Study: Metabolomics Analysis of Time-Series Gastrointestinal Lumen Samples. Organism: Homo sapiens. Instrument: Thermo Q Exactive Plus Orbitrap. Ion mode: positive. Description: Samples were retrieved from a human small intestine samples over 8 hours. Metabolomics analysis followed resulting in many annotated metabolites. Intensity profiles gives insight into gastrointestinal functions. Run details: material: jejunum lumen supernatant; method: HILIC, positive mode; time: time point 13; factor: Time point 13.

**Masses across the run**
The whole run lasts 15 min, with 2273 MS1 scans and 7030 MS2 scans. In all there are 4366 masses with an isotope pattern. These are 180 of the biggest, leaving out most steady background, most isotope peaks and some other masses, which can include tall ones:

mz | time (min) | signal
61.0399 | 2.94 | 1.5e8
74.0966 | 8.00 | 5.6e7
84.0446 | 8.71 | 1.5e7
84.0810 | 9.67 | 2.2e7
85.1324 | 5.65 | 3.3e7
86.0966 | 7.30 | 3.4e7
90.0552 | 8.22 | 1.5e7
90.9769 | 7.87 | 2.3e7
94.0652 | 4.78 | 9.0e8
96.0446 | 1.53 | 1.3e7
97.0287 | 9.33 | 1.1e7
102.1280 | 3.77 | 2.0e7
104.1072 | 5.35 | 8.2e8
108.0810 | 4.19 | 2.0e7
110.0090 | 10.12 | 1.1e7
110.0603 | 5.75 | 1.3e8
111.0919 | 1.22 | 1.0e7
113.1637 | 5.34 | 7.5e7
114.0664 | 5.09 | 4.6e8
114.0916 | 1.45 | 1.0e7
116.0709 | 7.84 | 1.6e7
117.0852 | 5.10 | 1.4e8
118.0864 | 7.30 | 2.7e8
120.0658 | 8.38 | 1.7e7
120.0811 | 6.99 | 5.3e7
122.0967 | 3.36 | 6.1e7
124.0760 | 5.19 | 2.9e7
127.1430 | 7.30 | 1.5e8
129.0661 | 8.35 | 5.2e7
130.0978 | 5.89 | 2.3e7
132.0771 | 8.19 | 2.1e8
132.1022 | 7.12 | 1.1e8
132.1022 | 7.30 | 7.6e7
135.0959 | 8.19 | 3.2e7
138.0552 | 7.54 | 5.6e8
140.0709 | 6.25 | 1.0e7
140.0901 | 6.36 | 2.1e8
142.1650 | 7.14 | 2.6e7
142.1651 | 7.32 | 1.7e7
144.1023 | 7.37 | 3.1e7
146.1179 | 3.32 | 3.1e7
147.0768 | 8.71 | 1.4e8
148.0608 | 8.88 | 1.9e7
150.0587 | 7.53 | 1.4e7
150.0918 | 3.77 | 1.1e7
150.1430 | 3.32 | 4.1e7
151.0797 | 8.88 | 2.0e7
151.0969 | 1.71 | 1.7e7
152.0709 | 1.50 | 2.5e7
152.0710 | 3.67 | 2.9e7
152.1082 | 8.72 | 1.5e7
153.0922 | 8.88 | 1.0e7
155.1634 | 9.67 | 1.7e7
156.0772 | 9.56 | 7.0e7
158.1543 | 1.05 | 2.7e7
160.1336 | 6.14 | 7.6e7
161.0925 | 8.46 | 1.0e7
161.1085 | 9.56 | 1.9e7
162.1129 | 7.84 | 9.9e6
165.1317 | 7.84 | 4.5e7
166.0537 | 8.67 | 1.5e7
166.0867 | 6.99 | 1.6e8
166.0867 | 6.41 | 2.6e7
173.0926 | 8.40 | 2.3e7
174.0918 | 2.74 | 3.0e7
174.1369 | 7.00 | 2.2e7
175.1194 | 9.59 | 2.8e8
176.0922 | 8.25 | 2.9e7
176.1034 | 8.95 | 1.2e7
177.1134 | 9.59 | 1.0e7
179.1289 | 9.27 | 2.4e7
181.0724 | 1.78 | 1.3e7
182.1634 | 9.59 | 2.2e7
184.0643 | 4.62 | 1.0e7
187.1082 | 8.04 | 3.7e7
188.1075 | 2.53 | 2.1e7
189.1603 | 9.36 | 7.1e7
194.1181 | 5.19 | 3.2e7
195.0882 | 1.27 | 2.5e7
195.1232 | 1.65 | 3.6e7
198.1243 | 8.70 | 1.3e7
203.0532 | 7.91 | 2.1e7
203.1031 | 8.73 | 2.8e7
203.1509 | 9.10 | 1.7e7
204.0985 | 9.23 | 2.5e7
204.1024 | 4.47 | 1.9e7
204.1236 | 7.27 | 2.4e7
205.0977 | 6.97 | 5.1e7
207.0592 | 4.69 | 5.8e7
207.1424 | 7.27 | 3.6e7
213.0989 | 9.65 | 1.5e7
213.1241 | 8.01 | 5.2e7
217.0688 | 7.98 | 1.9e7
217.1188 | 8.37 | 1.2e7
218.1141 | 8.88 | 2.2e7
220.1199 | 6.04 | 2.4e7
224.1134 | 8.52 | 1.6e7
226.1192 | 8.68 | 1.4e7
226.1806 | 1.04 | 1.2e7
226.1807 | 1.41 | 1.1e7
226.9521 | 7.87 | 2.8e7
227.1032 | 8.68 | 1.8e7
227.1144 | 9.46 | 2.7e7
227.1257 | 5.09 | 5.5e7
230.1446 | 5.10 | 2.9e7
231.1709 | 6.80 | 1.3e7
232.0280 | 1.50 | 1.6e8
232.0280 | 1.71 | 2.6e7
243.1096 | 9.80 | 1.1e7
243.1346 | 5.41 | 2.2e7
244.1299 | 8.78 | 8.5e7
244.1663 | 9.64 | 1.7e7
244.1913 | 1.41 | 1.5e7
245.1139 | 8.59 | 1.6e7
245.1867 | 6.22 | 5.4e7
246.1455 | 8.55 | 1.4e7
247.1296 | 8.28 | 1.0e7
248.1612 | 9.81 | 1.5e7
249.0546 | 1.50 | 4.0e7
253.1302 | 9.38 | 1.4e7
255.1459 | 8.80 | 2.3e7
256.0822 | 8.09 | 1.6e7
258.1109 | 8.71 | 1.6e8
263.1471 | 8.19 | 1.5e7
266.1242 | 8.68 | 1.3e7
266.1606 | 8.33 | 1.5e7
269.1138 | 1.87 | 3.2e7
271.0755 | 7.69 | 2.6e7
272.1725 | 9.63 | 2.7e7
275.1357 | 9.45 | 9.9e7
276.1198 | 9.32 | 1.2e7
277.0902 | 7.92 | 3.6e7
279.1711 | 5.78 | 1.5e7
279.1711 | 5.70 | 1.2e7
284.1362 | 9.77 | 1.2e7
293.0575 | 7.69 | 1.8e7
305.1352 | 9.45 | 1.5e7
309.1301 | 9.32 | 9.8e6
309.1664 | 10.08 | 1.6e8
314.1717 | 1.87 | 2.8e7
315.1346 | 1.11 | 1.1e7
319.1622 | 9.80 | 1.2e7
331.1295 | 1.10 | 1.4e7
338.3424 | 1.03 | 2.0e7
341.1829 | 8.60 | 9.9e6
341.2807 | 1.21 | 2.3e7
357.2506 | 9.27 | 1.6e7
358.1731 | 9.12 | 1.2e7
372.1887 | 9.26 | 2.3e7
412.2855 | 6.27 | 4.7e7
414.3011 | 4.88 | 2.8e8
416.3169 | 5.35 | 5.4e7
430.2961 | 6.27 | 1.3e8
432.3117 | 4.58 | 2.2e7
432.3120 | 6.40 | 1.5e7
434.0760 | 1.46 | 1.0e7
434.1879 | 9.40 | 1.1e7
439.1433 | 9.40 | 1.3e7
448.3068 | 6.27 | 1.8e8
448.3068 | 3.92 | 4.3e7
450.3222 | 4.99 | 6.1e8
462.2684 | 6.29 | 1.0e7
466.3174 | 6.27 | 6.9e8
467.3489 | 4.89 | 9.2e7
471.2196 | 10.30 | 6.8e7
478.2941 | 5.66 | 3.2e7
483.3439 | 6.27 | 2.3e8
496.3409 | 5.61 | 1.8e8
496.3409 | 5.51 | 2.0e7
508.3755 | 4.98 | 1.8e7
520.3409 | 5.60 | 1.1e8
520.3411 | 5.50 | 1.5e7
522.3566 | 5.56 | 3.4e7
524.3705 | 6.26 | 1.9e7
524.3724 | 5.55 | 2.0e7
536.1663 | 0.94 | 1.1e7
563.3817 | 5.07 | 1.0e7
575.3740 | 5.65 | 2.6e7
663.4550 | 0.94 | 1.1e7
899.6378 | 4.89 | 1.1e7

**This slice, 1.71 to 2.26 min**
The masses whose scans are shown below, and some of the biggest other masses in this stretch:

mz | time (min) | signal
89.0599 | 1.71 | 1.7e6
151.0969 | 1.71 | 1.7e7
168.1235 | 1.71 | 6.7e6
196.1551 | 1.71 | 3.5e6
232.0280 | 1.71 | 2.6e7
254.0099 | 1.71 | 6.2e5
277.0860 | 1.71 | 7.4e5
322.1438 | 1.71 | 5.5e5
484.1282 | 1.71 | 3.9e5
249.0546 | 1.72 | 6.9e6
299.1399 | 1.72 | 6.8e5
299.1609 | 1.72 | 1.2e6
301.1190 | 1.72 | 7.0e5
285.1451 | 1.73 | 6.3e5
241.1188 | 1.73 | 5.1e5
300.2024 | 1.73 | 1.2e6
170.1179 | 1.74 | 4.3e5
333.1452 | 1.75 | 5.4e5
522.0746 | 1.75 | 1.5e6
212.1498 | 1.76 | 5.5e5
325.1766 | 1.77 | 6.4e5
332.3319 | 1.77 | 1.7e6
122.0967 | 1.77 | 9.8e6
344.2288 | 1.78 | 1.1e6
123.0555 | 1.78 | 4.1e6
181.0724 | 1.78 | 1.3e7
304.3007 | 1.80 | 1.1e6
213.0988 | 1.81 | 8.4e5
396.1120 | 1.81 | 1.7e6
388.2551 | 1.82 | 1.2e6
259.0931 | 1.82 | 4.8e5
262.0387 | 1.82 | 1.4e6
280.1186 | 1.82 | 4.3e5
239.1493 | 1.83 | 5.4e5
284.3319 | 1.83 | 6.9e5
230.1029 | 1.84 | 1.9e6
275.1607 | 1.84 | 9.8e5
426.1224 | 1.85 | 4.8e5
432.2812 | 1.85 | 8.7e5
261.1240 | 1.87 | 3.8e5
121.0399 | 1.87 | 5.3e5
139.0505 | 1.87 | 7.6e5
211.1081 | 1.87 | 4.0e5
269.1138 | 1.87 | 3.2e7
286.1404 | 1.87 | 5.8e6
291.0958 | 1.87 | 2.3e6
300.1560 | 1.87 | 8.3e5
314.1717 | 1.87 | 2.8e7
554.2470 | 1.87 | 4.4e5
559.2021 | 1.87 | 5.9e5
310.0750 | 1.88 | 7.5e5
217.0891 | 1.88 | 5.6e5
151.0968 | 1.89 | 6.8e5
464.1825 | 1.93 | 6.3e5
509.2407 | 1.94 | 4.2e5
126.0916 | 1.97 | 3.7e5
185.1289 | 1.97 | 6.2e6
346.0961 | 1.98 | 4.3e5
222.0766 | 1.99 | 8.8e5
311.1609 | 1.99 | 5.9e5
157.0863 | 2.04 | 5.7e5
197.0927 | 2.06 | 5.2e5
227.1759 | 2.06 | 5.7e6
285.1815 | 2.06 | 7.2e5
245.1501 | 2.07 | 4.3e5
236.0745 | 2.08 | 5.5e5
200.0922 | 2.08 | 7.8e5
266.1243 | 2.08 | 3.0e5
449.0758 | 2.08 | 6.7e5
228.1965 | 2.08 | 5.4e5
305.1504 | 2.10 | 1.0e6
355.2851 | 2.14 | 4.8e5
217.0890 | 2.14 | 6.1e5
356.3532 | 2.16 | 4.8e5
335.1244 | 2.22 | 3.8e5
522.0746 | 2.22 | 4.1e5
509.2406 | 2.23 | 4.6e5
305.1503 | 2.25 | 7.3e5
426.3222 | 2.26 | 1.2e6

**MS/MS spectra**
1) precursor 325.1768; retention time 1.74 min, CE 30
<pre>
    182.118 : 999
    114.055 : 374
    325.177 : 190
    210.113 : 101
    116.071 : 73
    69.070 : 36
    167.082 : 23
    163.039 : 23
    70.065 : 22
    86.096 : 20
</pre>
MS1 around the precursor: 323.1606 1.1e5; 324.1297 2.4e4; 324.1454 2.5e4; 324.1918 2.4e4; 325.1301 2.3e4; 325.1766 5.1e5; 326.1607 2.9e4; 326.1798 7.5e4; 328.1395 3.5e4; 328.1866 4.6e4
C16H25N2O5+ fits the precursor's mass; [M+H]+ of C16H24N2O5. Structure not assigned.
Peak assignments: 325.177 C16H25N2O5+ precursor; 210.113 C11H16NO3+ loss of C5H9NO2; 182.118 C10H16NO2+ loss of C6H9NO3; 116.071 C5H10NO2+; 114.055 C5H8NO2+

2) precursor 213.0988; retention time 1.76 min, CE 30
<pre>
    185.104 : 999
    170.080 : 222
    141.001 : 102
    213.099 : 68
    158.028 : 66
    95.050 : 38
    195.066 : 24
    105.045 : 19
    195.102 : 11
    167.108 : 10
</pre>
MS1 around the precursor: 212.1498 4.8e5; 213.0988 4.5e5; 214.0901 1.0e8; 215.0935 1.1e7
Mass differences fit CO to 185.104. No formula scored well. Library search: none.

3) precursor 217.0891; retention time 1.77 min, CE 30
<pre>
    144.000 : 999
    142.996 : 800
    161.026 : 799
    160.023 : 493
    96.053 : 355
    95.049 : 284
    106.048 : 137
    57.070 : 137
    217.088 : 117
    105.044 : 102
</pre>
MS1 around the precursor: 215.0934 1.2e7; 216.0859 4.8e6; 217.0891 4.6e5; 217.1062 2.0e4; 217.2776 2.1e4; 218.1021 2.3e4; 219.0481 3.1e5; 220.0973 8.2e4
Probably not a sample metabolite as such: magnesium adduct ion, MgC4H16N3O4Na+.

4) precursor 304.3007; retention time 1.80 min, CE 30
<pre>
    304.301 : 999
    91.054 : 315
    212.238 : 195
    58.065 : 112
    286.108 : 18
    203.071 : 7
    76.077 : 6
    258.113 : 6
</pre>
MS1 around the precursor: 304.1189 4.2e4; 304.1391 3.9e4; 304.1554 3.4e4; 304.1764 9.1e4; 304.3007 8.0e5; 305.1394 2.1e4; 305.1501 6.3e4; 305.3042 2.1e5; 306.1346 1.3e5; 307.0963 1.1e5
Ion formula C21H38N+; adduct and structure open. Likely class: Benzene and substituted derivatives.
Peak assignments: 304.301 C21H38N+ precursor; 212.238 C14H30N+ loss of C7H8; 91.054 C7H7+; 58.065 C3H8N+

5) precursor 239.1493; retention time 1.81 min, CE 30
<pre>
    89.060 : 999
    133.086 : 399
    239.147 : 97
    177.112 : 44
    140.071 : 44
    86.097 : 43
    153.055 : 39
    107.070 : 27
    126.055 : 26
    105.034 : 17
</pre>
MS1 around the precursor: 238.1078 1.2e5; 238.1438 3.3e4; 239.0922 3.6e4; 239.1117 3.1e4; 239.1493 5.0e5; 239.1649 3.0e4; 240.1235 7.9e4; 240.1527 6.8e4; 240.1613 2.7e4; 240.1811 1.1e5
[M+H]+ of C10H22O6, probably pentaethylene glycol, OCCOCCOCCOCCOCCO.
Chance of each structure for C10H22O6 [M+H]+: pentaethylene glycol, OCCOCCOCCOCCOCCO, p=0.89; none of these, p=0.11
Peak assignments: 239.147 C10H23O6+ precursor; 177.112 C8H17O4+ from *CCOCCOCCOCCO; 133.086 C6H13O3+ from *CCOCCOCCO; 89.060 C4H9O2+ from *CCOCCO

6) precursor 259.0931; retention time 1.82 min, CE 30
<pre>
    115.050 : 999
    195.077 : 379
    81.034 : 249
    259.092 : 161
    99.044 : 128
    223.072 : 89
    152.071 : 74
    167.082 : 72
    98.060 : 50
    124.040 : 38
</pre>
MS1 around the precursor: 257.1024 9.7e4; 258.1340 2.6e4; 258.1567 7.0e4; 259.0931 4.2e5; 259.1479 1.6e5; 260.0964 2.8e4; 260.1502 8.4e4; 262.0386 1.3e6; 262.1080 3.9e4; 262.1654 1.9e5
Ion formula C10H15N2O6+; adduct and structure open.
Peak assignments: 259.092 C10H15N2O6+ precursor; 223.072 C10H11N2O4+ loss of 2 H2O; 195.077 C9H11N2O3+ loss of CH2O2 + H2O; 167.082 C8H11N2O2+ loss of C2H4O4; 152.071 C8H10NO2+ loss of C2H5NO4; 115.050 C4H7N2O2+ loss of C6H8O4; 99.044 C5H7O2+ loss of C5H8N2O4; 98.060 C5H8NO+ loss of C5H7NO5; 81.034 C5H5O+ loss of C5H10N2O5

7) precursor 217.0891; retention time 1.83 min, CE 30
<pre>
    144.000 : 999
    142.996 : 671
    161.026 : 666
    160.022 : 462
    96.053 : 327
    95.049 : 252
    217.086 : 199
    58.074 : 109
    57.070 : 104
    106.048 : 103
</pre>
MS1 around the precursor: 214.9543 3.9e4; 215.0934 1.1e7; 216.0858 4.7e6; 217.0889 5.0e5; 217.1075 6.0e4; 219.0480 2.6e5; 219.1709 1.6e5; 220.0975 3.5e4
Probably not a sample metabolite as such: magnesium adduct ion, MgC4H16N3O4Na+.

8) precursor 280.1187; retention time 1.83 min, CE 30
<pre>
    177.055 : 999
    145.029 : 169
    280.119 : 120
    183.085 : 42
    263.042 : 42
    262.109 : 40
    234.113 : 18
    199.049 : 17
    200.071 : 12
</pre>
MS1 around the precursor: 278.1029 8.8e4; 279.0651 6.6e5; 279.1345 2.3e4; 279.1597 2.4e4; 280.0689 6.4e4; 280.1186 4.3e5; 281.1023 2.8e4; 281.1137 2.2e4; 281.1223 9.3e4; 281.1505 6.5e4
Best ion formula, uncertain: C14H18NO5+.
Peak assignments: 280.119 C14H18NO5+ precursor; 177.055 C10H9O3+ loss of C4H9NO2; 145.029 C9H5O2+ loss of C5H13NO3

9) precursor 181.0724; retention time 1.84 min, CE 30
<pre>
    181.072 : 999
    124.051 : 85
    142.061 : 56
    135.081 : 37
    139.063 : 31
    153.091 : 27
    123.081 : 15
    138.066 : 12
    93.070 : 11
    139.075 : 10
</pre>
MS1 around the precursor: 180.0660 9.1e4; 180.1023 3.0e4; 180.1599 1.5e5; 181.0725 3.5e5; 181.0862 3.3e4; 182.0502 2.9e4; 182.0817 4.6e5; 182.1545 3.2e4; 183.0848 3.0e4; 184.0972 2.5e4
Tentatively Theophylline, Cn1c(=O)c2[nH]cnc2n(C)c1=O (C7H8N4O2, [M+H]+).
Chance of each structure for C7H8N4O2 [M+H]+: Theophylline, Cn1c(=O)c2[nH]cnc2n(C)c1=O, p=0.52; Paraxanthine, Cn1c(O)nc2ncn(C)c2c1=O, p=0.18; 1,9-dimethyl-3H-purine-2,6-dione, Cn1c(=O)[nH]c2c(ncn2C)c1=O, p=0.05; 1,9-dimethyl-7H-purine-6,8-dione, Cn1cnc2c([nH]c(=O)n2C)c1=O, p=0.05; 3,5-dimethyl-6H-imidazo[4,5-d]pyridazine-4,7-dione, Cn1[nH]c(=O)c2ncn(C)c2c1=O, p=0.03; none of these, p=0.17
Peak assignments: 181.072 C7H9N4O2+ precursor; 142.061 C5H8N3O2+ loss of C2HN; 139.075 C6H9N3O+•; 138.066 C6H8N3O+ loss of HNCO; 124.051 C5H6N3O+ loss of C2H3NO

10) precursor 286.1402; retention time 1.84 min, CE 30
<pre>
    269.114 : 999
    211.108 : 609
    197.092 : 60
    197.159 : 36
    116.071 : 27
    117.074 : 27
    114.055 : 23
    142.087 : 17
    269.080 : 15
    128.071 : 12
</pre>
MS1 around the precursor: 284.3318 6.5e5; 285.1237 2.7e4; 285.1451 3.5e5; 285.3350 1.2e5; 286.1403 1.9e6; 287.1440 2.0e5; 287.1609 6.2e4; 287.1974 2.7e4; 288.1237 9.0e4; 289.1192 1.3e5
Ion formula C12H20N3O5+; adduct and structure open.
Peak assignments: 269.114 C12H17N2O5+ loss of NH3; 211.108 C10H15N2O3+ loss of C2H5NO2; 197.092 C9H13N2O3+ loss of C3H7NO2

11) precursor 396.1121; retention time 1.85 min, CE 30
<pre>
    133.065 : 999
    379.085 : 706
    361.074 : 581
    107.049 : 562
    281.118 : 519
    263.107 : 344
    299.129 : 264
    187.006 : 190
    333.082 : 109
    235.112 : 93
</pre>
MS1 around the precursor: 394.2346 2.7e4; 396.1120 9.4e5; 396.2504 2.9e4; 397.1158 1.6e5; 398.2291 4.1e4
Tentatively Enterolactone 3''-sulfate, O=C1OCC(Cc2cccc(OS(=O)(=O)O)c2)C1Cc1cccc(O)c1 or a related isomer (C18H18O7S, [M+NH4]+). Likely class: Furanoid lignans.
Peak assignments: 379.085 C18H19O7S+ loss of NH3; 361.074 C18H17O6S+ loss of H2O + NH3; 299.129 C18H19O4+ loss of H3NO3S; 235.112 C17H15O+; 187.006 C7H7O4S+; 133.065 C9H9O+; 107.049 C7H7O+

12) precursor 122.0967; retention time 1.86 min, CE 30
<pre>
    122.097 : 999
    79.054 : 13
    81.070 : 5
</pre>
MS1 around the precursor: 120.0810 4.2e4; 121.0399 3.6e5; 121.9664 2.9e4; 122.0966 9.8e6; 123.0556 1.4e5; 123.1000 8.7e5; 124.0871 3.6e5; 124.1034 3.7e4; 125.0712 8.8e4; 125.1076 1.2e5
Ion formula C8H12N+; adduct and structure open. A better scan would help confirm this.
Peak assignments: 122.097 C8H12N+ precursor; 81.070 C6H9+ loss of C2H3N; 79.054 C6H7+ loss of C2H5N

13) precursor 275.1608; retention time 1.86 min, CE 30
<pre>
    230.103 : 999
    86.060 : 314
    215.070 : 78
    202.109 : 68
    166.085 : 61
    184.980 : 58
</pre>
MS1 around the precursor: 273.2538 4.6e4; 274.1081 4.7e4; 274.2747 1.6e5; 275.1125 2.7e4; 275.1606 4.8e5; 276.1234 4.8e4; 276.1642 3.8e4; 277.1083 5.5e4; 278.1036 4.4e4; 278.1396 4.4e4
Best ion formula, uncertain: C12H23N2O5+. Likely class: Carboxylic acids and derivatives.
Peak assignments: 230.103 C10H16NO5+ loss of C2H7N; 202.109 C9H16NO4+ loss of C3H7NO; 86.060 C4H8NO+ loss of C8H15NO4

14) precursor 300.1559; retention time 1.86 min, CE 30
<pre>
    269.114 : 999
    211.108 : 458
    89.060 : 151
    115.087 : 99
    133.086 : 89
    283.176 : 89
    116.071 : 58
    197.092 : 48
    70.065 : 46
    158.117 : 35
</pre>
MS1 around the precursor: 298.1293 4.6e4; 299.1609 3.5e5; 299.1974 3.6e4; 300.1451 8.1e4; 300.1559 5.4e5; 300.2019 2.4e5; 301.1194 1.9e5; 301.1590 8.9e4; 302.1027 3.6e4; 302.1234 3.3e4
Best ion formula, uncertain: C13H22N3O5+.
Peak assignments: 269.114 C12H17N2O5+ loss of CH5N; 211.108 C10H15N2O3+ loss of C3H7NO2; 197.092 C9H13N2O3+ loss of C4H9NO2; 133.086 C6H13O3+ loss of C7H9N3O2; 116.071 C5H10NO2+ loss of C8H12N2O3; 115.087 C5H11N2O+ loss of C8H11NO4; 89.060 C4H9O2+; 70.065 C4H8N+

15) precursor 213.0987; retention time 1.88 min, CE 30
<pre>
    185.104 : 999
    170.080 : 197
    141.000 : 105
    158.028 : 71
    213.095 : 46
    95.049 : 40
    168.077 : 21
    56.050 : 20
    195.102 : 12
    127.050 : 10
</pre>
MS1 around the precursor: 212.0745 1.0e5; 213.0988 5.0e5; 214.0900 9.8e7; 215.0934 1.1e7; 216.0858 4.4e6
Mass differences fit CO to 185.104. No formula scored well. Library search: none.

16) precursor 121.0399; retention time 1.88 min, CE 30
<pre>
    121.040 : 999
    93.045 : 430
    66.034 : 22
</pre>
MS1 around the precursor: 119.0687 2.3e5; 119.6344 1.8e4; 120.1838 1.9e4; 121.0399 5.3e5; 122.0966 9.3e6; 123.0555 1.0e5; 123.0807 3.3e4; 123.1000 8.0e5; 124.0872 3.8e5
Ion formula C6H5N2O+; adduct and structure open.
Chance of each structure for C6H4N2O [M+H]+: 2-formylpyrrole-1-carbonitrile, N#Cn1cccc1C=O, p=0.04; pyrrolo[1,2-a]imidazol-5-one, O=C1C=Cc2nccn21, p=0.04; 5-formyl-1H-pyrrole-2-carbonitrile, N#Cc1ccc(C=O)[nH]1, p=0.04; none of these, p=0.88
Peak assignments: 121.040 C6H5N2O+ precursor; 93.045 C5H5N2+ loss of CO; 66.034 C4H4N+ loss of C2HNO

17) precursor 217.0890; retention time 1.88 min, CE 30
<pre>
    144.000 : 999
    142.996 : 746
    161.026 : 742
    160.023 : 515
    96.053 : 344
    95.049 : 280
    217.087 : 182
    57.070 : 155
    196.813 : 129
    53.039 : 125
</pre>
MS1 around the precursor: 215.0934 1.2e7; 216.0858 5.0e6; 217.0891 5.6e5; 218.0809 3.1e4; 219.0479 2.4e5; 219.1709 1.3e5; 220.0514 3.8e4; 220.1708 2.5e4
Probably not a sample metabolite as such: magnesium adduct ion, MgC4H16N3O4Na+.

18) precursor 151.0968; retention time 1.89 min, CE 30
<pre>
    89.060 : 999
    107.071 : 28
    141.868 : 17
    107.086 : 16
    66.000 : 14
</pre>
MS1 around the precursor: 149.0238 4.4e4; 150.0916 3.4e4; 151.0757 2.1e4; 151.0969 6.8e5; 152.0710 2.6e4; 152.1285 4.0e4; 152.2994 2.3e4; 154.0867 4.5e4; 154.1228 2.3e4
C6H15O4+; most likely C6H14O4 as [M+H]+. No structure assigned.
Chance of each structure for C6H14O4 [M+H]+: Triethylene glycol, OCCOCCOCCO, p=0.41; none of these, p=0.59
Peak assignments: 89.060 C4H9O2+ loss of C2H6O2

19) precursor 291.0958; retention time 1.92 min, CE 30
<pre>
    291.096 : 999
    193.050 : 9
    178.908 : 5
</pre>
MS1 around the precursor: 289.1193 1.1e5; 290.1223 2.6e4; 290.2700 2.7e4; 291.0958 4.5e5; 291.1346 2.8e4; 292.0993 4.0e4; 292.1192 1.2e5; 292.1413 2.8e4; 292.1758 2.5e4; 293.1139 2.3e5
Appears at about the same time as scan 10, and together they fit one molecule, C12H16N2O5, as [M+NH4]+ there and [M+Na]+ here. So this ion is probably C12H16N2NaO5+.
Peak assignments: 291.096 C12H16N2NaO5+ precursor; 193.050 C10H9O4+ loss of C2H7N2NaO

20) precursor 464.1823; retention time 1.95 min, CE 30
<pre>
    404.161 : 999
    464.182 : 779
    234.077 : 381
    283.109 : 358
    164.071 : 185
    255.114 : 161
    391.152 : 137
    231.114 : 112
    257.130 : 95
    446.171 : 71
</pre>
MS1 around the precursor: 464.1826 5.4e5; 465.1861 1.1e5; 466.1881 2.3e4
C25H26N3O6+; most likely C25H25N3O6 as [M+H]+. No structure assigned. Likely class: Tetrapyrroles and derivatives.
Peak assignments: 464.182 C25H26N3O6+ precursor; 446.171 C25H24N3O5+ loss of H2O; 404.161 C23H22N3O4+ loss of C2H4O2; 283.109 C16H15N2O3+ loss of C9H11NO3; 255.114 C15H15N2O2+; 234.077 C12H12NO4+; 231.114 C13H15N2O2+; 164.071 C9H10NO2+

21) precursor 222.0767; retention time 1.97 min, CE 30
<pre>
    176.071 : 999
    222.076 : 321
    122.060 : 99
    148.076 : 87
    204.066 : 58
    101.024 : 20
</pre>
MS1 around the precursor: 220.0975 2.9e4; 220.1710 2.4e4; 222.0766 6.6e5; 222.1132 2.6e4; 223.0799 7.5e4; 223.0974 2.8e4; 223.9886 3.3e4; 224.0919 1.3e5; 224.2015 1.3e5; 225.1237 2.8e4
C11H12NO4+; most likely C11H11NO4 as [M+H]+. No structure assigned.
Peak assignments: 222.076 C11H12NO4+ precursor; 204.066 C11H10NO3+ loss of H2O; 176.071 C10H10NO2+ loss of CH2O2; 148.076 C9H10NO+ loss of C2H2O3; 122.060 C7H8NO+ loss of C4H4O3

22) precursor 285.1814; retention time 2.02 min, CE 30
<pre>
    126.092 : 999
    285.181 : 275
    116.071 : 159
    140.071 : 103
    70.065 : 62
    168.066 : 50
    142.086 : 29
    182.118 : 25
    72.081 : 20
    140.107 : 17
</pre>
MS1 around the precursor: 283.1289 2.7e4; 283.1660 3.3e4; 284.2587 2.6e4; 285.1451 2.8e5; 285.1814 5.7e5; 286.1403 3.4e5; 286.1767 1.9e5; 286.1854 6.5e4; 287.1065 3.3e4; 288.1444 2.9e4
Ion formula C14H25N2O4+; adduct and structure open.
Peak assignments: 285.181 C14H25N2O4+ precursor; 168.066 C8H10NO3+ loss of C6H15NO; 140.071 C7H10NO2+ loss of C7H15NO2; 126.092 C7H12NO+ loss of C7H13NO3; 116.071 C5H10NO2+ loss of C9H15NO2; 70.065 C4H8N+

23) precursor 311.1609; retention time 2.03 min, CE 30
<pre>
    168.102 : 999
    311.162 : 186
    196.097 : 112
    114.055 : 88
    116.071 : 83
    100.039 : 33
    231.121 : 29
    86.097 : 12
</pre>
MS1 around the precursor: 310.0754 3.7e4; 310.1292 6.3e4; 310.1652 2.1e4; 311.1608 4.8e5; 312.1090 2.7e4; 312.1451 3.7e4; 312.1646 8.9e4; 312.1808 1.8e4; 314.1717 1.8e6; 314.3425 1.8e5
C15H23N2O5+; most likely C15H22N2O5 as [M+H]+. No structure assigned.
Peak assignments: 311.162 C15H23N2O5+ precursor; 196.097 C10H14NO3+ loss of C5H9NO2; 168.102 C9H14NO2+ loss of C6H9NO3; 116.071 C5H10NO2+ loss of C10H13NO3; 114.055 C5H8NO2+ loss of C10H15NO3

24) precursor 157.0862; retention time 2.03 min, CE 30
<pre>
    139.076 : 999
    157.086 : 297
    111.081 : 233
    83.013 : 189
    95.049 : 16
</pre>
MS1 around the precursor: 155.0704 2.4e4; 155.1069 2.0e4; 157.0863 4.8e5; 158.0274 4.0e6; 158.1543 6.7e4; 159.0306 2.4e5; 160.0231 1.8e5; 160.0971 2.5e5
C8H13O3+; most likely C8H12O3 as [M+H]+. No structure assigned.
Peak assignments: 157.086 C8H13O3+ precursor; 139.076 C8H11O2+ loss of H2O; 111.081 C7H11O+ loss of CH2O2; 83.013 C4H3O2+ loss of C4H10O

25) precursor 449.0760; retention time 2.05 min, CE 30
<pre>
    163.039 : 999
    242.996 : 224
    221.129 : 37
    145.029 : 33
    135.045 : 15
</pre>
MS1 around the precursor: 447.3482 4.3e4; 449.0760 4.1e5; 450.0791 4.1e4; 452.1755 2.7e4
Tentative formulas, best first: C20H18ClN2O8+, score 0.25. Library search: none.

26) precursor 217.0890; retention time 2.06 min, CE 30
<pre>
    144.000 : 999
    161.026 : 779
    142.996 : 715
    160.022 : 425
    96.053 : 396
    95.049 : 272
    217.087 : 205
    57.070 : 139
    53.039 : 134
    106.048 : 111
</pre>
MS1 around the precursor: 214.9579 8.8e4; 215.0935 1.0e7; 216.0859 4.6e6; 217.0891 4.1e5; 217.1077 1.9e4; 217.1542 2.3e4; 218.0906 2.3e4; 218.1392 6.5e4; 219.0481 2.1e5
Probably not a sample metabolite as such: magnesium adduct ion, MgC4H16N3O4Na+.

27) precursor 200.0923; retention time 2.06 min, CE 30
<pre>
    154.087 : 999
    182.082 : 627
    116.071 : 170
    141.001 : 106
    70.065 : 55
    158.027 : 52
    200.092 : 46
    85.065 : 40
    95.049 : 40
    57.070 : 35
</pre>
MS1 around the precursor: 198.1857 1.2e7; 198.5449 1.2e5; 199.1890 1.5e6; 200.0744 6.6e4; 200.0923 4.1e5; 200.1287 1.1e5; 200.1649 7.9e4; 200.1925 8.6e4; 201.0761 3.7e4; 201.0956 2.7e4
Ion formula C9H14NO4+; adduct and structure open. A better scan would help confirm this.
Peak assignments: 200.092 C9H14NO4+ precursor; 182.082 C9H12NO3+ loss of H2O; 154.087 C8H12NO2+ loss of CH2O2; 116.071 C5H10NO2+ loss of C4H4O2; 85.065 C5H9O+ loss of C4H5NO3; 70.065 C4H8N+ loss of C5H6O4

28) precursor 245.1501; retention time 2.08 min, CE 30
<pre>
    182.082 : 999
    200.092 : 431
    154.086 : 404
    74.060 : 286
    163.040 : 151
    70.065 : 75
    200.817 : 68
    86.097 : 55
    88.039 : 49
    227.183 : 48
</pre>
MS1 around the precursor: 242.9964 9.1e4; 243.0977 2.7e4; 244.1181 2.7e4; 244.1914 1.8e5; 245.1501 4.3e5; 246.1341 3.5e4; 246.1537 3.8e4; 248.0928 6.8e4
Ion formula C11H21N2O4+; adduct and structure open.
Peak assignments: 200.092 C9H14NO4+ loss of C2H7N; 182.082 C9H12NO3+; 154.086 C8H12NO2+ loss of C3H9NO2; 88.039 C3H6NO2+ loss of C8H15NO2; 86.097 C5H12N+ loss of C6H9NO4; 74.060 C3H8NO+ loss of C8H13NO3; 70.065 C4H8N+ loss of C7H13NO4

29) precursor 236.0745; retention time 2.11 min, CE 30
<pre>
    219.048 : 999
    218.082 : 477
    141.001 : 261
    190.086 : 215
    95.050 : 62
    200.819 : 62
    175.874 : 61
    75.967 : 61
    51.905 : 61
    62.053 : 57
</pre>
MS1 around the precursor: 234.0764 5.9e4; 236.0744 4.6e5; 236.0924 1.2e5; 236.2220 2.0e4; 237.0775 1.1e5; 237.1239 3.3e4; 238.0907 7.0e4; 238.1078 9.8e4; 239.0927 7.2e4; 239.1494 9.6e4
Best ion formula, uncertain: C12H14NO2S+. A better scan would help confirm this.
Peak assignments: 219.048 C12H11O2S+ loss of NH3; 141.001 C6H5O2S+ loss of C6H9N; 95.050 C6H7O+ loss of C6H7NOS

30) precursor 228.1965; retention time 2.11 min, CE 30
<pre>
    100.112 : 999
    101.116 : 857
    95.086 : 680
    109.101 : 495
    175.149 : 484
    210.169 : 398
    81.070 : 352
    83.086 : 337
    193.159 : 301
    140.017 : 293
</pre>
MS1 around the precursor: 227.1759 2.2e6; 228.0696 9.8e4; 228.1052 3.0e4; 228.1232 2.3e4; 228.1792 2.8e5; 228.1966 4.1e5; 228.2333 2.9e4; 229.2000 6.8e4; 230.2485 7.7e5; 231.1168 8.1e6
Tentatively 13-aminotridec-8-enoic acid, NCCCCC=CCCCCCCC(=O)O or a related isomer (C13H25NO2, [M+H]+). The spectrum may be mixed.
Peak assignments: 193.159 C13H21O+ loss of H2O + NH3; 175.149 C13H19+ loss of 2 H2O + NH3; 109.101 C8H13+ loss of C5H13NO2; 100.112 C6H14N+ loss of C7H12O2; 95.086 C7H11+ loss of C6H15NO2; 83.086 C6H11+ loss of C7H15NO2; 81.070 C6H9+ loss of C7H17NO2

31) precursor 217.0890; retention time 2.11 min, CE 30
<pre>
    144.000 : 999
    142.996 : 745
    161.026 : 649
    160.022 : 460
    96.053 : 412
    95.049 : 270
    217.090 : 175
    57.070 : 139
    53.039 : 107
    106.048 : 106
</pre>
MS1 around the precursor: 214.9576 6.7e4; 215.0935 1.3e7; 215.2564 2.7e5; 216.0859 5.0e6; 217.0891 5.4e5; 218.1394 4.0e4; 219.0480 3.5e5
Probably not a sample metabolite as such: magnesium adduct ion, MgC4H16N3O4Na+.

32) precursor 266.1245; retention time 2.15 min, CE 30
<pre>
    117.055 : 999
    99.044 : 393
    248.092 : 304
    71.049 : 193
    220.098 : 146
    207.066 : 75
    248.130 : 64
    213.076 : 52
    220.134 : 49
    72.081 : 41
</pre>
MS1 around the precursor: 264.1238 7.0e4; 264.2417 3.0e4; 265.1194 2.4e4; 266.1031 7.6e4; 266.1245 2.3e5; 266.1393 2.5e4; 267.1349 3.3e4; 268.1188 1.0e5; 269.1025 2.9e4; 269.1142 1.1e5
Fragments with one fitting formula: 117.055 C5H9O3+, 99.044 C5H7O2+, 71.049 C4H7O+. No formula scored well. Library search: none.

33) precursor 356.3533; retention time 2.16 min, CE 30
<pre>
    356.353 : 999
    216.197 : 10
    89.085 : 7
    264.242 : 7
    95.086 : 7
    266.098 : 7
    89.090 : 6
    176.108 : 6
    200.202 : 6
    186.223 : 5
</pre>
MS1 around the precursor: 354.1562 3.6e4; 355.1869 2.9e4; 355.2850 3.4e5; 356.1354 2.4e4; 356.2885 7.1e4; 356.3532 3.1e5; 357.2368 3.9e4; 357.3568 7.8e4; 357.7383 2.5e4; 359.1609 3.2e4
Ion formula C22H46NO2+; adduct and structure open.

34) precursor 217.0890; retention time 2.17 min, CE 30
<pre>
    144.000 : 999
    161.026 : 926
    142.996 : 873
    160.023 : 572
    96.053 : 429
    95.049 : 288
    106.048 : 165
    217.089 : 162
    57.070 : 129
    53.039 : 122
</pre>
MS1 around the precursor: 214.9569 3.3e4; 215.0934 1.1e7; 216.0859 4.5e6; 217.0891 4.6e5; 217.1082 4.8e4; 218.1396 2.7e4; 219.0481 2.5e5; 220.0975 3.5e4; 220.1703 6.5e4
Probably not a sample metabolite as such: magnesium adduct ion, MgC4H16N3O4Na+.

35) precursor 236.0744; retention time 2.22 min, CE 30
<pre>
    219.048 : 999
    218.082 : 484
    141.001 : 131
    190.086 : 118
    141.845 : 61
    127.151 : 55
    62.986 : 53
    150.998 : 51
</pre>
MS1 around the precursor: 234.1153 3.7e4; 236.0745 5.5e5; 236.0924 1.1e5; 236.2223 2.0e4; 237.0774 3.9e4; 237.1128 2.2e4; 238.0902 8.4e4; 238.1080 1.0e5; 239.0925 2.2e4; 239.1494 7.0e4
[M+NH4]+ of C12H10O2S, probably Diphenylsulfone, O=S(=O)(c1ccccc1)c1ccccc1.
Chance of each structure for C12H10O2S [M+NH4]+: Diphenylsulfone, O=S(=O)(c1ccccc1)c1ccccc1, p=0.89; none of these, p=0.11
Peak assignments: 219.048 C12H11O2S+ loss of NH3; 190.086 C11H12NO2+ loss of CH2S; 141.001 C6H5O2S+ from *S(=O)(=O)c1ccccc1

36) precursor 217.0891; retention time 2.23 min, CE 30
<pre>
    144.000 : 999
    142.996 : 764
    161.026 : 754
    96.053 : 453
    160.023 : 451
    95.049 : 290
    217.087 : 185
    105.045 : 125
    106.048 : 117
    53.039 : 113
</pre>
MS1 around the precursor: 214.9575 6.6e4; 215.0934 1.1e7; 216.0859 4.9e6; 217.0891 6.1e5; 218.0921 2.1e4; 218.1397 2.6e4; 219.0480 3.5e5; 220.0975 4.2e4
Probably not a sample metabolite as such: magnesium adduct ion, MgC4H16N3O4Na+.

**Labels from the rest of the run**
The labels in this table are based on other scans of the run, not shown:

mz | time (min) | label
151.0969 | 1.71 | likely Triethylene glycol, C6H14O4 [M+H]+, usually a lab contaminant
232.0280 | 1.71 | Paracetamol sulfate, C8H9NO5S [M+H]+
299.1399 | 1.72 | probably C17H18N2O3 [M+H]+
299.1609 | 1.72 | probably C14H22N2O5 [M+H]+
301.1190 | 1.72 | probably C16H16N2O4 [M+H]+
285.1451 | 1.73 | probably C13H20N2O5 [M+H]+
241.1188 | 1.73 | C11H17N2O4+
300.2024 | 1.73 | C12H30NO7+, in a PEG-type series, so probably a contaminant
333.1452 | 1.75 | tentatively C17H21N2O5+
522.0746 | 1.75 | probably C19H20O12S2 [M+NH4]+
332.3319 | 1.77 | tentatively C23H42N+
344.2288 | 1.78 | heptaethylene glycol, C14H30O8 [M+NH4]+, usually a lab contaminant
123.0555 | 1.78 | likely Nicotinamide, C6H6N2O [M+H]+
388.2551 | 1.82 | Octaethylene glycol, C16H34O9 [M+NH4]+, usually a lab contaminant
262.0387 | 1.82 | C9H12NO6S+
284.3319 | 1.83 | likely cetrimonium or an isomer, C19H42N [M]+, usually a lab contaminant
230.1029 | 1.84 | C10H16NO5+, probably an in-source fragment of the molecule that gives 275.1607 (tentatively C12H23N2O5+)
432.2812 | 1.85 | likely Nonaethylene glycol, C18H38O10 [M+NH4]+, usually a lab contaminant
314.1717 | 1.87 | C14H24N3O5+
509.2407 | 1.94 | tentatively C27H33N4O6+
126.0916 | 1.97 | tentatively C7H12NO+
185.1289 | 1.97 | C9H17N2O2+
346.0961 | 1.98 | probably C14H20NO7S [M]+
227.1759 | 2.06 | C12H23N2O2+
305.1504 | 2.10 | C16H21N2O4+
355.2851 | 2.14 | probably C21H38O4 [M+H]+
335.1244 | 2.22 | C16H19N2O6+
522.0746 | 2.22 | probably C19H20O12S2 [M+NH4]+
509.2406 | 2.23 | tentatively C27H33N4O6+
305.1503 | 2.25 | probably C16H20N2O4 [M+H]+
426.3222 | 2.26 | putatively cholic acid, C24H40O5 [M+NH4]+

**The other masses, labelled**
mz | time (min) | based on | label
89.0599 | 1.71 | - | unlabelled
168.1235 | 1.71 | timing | probably [M+NH4]+ of the molecule that gives 151.0969 (likely Triethylene glycol), usually a lab contaminant
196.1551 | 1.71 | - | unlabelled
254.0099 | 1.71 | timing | probably [M+Na]+ of the molecule that gives 232.0280 (Paracetamol sulfate)
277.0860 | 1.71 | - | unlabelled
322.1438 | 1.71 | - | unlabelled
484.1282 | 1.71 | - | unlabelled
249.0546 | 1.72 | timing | probably [M+NH4]+ of the molecule that gives 232.0280 (Paracetamol sulfate)
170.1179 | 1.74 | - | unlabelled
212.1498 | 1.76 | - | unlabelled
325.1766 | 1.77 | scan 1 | probably C16H24N2O5 [M+H]+
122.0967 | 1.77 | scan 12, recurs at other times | probably C8H12N+ (perhaps background, or a peak's tail)
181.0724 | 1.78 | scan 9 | tentatively Theophylline, C7H8N4O2 [M+H]+
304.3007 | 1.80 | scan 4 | C21H38N+
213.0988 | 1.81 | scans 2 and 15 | unlabelled
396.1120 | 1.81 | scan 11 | tentatively Enterolactone 3''-sulfate or an isomer, C18H18O7S [M+NH4]+
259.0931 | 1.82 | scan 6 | C10H15N2O6+
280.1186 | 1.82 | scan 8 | tentatively C14H18NO5+
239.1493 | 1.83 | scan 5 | likely pentaethylene glycol, C10H22O6 [M+H]+, usually a lab contaminant
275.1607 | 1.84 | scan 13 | tentatively C12H23N2O5+
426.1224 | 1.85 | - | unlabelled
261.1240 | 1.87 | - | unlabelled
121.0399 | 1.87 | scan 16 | C6H5N2O+
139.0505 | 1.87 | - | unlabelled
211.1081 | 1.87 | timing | probably an in-source fragment of the molecule that gives 286.1404 (C12H16N2O5)
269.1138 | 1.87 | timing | probably [M+H]+ of the molecule that gives 286.1404 (C12H16N2O5)
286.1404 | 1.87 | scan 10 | C12H20N3O5+, which with 269.1138, 291.0958, 559.2021, 554.2470 and 211.1081 fits [M+NH4]+ of C12H16N2O5
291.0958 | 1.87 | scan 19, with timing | probably [M+Na]+ of the molecule that gives 286.1404 (C12H16N2O5)
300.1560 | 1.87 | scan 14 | tentatively C13H22N3O5+
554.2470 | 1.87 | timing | probably [2M+NH4]+ of the molecule that gives 286.1404 (C12H16N2O5)
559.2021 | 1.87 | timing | probably [2M+Na]+ of the molecule that gives 286.1404 (C12H16N2O5)
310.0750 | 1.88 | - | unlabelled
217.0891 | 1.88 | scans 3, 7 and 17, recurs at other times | probably a magnesium adduct ion (perhaps background, or a peak's tail)
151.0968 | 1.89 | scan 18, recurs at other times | probably C6H14O4 [M+H]+ (perhaps background, or a peak's tail)
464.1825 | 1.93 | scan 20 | probably C25H25N3O6 [M+H]+
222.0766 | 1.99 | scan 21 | probably C11H11NO4 [M+H]+
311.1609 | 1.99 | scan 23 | probably C15H22N2O5 [M+H]+
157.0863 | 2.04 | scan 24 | probably C8H12O3 [M+H]+
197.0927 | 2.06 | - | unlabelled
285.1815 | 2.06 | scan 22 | C14H25N2O4+
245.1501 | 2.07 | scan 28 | C11H21N2O4+
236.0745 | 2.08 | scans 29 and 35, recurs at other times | likely Diphenylsulfone, C12H10O2S [M+NH4]+, usually a lab contaminant (perhaps background, or a peak's tail)
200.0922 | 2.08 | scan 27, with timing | C9H14NO4+, probably an in-source fragment of the molecule that gives 245.1501 (C11H21N2O4+)
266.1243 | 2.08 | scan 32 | unlabelled
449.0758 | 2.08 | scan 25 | unlabelled
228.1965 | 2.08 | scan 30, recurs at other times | tentatively 13-aminotridec-8-enoic acid or an isomer, C13H25NO2 [M+H]+ (the spectrum may be mixed) (perhaps background, or a peak's tail)
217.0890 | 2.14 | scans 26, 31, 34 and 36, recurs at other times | probably a magnesium adduct ion (perhaps background, or a peak's tail)
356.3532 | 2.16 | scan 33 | probably C22H46NO2+

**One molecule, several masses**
- At 1.71 min, 3 masses probably come from one molecule, Paracetamol sulfate (C8H9NO5S): 232.0280 [M+H]+, 254.0099 [M+Na]+ and 249.0546 [M+NH4]+.
- At 1.71 min, 2 masses probably come from one molecule, likely Triethylene glycol (C6H14O4), usually a lab contaminant: 151.0969 [M+H]+ and 168.1235 [M+NH4]+.
- At 1.87 min, 6 masses probably come from one molecule, C12H16N2O5: 286.1404 [M+NH4]+, 269.1138 [M+H]+, 291.0958 [M+Na]+, 559.2021 [2M+Na]+, 554.2470 [2M+NH4]+ and 211.1081 fragment.